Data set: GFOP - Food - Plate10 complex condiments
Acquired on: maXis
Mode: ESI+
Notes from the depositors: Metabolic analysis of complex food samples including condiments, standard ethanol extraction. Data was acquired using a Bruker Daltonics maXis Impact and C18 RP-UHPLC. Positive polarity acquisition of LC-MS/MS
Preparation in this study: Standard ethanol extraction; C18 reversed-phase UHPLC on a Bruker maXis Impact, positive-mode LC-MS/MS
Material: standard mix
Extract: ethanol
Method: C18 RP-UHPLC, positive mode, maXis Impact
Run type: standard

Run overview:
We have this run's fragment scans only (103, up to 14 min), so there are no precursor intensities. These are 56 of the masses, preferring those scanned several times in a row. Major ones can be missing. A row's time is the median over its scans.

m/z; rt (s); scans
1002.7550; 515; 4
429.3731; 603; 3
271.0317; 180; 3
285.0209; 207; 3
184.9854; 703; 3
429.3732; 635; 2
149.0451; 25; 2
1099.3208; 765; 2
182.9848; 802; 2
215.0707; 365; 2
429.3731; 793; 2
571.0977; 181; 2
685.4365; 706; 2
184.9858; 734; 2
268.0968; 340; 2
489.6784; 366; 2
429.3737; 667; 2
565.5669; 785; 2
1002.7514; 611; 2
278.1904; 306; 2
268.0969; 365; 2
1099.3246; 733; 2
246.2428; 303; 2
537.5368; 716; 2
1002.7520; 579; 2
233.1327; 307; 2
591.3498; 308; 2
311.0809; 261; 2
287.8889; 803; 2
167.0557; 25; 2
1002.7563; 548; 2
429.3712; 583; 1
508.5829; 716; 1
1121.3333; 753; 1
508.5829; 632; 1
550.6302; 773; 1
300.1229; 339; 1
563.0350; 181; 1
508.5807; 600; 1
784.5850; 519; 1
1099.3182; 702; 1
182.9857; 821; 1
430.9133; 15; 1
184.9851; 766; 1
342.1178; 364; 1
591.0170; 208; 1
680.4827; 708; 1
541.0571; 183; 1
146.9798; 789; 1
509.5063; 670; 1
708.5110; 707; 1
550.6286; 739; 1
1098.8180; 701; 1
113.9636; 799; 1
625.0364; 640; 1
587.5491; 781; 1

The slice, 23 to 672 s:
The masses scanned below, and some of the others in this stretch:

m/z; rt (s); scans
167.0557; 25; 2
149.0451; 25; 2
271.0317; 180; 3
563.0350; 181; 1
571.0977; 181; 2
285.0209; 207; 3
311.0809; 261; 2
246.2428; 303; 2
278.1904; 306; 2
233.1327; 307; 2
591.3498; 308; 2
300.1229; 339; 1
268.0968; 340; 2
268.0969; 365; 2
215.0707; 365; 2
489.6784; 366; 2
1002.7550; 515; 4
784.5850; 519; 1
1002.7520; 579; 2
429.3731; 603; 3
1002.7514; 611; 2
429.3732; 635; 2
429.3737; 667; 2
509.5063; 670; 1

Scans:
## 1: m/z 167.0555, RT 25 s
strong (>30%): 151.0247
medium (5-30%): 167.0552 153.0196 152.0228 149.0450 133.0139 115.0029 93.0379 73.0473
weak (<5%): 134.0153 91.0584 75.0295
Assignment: Tentative composition C5H11O6+. The call may need more than this one scan.

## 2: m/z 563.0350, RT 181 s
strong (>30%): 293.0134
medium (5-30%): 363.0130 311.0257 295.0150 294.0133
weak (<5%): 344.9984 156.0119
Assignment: Formula candidates: C25H17NaO12P+, score 0.10; C20H21O15P2+, score 0.09. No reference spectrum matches.

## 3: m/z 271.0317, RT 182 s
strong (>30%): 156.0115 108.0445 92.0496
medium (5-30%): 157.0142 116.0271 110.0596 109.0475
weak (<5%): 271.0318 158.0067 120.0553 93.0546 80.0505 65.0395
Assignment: [M+H]+, C9H10N4O2S2, Cc1nnc(NS(=O)(=O)c2ccc(N)cc2)s1, sulfamethizole [level 2] No standard was run, so an isomer is possible. Class: Benzene and substituted derivatives.
Peak assignments: 271.0318 C9H11N4O2S2+ precursor | 156.0115 C6H6NO2S+ from *S(=O)(=O)c1ccc(N)cc1 | 120.0553 C6H6N3+ | 116.0271 C3H6N3S+ | 110.0596 C6H8NO+ | 108.0445 C6H6NO+ | 92.0496 C6H6N+ from *c1ccc(N)cc1 | 65.0395 C5H5+

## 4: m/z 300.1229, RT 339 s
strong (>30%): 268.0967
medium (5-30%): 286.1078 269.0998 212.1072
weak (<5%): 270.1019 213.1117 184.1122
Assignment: C17H18NO4+; most likely C17H17NO4 as [M+H]+. No structure assigned. (p = 1.00). Class: Coumarins and derivatives.
Chance of each structure for C17H17NO4 [M+H]+: COC(=O)c1cc2cc3c4c(c2oc1=O)CCCN4CCC3 (in silico) 20% | not listed 80%
Peak assignments: 286.1078 C16H16NO4+ loss of CH2 | 268.0967 C16H14NO3+ loss of CH4O | 212.1072 C14H14NO+ loss of C3H4O3 | 184.1122 C13H14N+

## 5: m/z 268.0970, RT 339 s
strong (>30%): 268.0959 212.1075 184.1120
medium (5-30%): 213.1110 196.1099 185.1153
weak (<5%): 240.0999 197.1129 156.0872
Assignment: The ion is C16H14NO3+. (p = 0.99). Class: Coumarins and derivatives.
Peak assignments: 268.0959 C16H14NO3+ precursor | 212.1075 C14H14NO+ loss of C2O2 | 184.1120 C13H14N+ loss of C3O3

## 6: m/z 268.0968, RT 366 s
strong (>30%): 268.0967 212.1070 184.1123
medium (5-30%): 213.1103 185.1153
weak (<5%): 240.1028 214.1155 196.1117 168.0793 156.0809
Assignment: The ion is C16H14NO3+. (p = 0.99). Class: Coumarins and derivatives.
Peak assignments: 268.0967 C16H14NO3+ precursor | 212.1070 C14H14NO+ loss of C2O2 | 196.1117 C14H14N+ loss of C2O3 | 184.1123 C13H14N+ loss of C3O3

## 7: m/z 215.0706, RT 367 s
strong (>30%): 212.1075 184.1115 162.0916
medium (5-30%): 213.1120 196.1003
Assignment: Tentative composition C13H11O3+. This ion alone may not settle the call. Much of the strong signal is not assigned to this ion.

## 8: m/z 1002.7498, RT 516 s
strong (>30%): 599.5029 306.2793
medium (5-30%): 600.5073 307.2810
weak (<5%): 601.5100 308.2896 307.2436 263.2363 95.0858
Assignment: C59H105NO9P+; most likely C59H104NO9P as [M+H]+. No structure assigned. (p = 0.94). Class: Glycerophospholipids.
Peak assignments: 599.5029 C39H67O4+ | 306.2793 C20H36NO+

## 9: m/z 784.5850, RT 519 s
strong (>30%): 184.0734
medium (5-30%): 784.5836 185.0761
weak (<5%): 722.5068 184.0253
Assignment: C44H83NO8P+; most likely C44H82NO8P as [M+H]+. No structure assigned. (p = 0.92). Class: Glycerophospholipids.
Peak assignments: 784.5836 C44H83NO8P+ precursor | 184.0734 C5H15NO4P+

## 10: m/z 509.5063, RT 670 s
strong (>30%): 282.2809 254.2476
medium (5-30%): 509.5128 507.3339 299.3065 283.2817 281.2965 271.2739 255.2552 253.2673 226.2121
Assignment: C32H65N2O2+; most likely C32H64N2O2 as [M+H]+. No structure assigned. (p = 0.94). Class: Fatty Acyls.
Chance of each structure for C32H64N2O2 [M+H]+: N-[2-(tetradecanoylamino)ethyl]hexadecanamide, CCCCCCCCCCCCCCCC(=O)NCCNC(=O)CCCCCCCCCCCCC 50% | not listed 50%
Peak assignments: 299.3065 C18H39N2O+ | 281.2965 C18H37N2+ | 271.2739 C16H35N2O+ | 254.2476 C16H32NO+

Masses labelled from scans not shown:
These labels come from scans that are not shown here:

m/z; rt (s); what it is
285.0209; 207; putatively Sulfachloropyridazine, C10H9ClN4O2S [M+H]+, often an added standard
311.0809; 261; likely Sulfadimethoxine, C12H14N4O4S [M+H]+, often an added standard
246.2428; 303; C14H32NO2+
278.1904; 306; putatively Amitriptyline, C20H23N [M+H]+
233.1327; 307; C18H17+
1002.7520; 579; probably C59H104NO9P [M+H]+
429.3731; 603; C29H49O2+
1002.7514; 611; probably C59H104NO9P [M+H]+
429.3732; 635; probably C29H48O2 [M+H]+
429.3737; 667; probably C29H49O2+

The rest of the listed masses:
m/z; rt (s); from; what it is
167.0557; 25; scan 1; tentatively C5H11O6+
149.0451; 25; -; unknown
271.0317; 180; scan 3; putatively sulfamethizole, C9H10N4O2S2 [M+H]+, often an added standard
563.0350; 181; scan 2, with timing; probably [2M+Na]+ of the molecule that gives 271.0317 (putatively sulfamethizole), often an added standard
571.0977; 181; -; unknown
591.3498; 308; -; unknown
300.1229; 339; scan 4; probably C17H17NO4 [M+H]+
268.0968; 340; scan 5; C16H14NO3+
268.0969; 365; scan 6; C16H14NO3+
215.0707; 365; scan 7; tentatively C13H11O3+ (the spectrum may be mixed)
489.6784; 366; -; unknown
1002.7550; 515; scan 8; probably C59H104NO9P [M+H]+
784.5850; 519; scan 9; probably C44H82NO8P [M+H]+
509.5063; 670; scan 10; probably C32H64N2O2 [M+H]+

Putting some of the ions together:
- At 180 s, 2 masses probably come from one molecule, putatively sulfamethizole (C9H10N4O2S2), often an added standard: 271.0317 [M+H]+ and 563.0350 [2M+Na]+.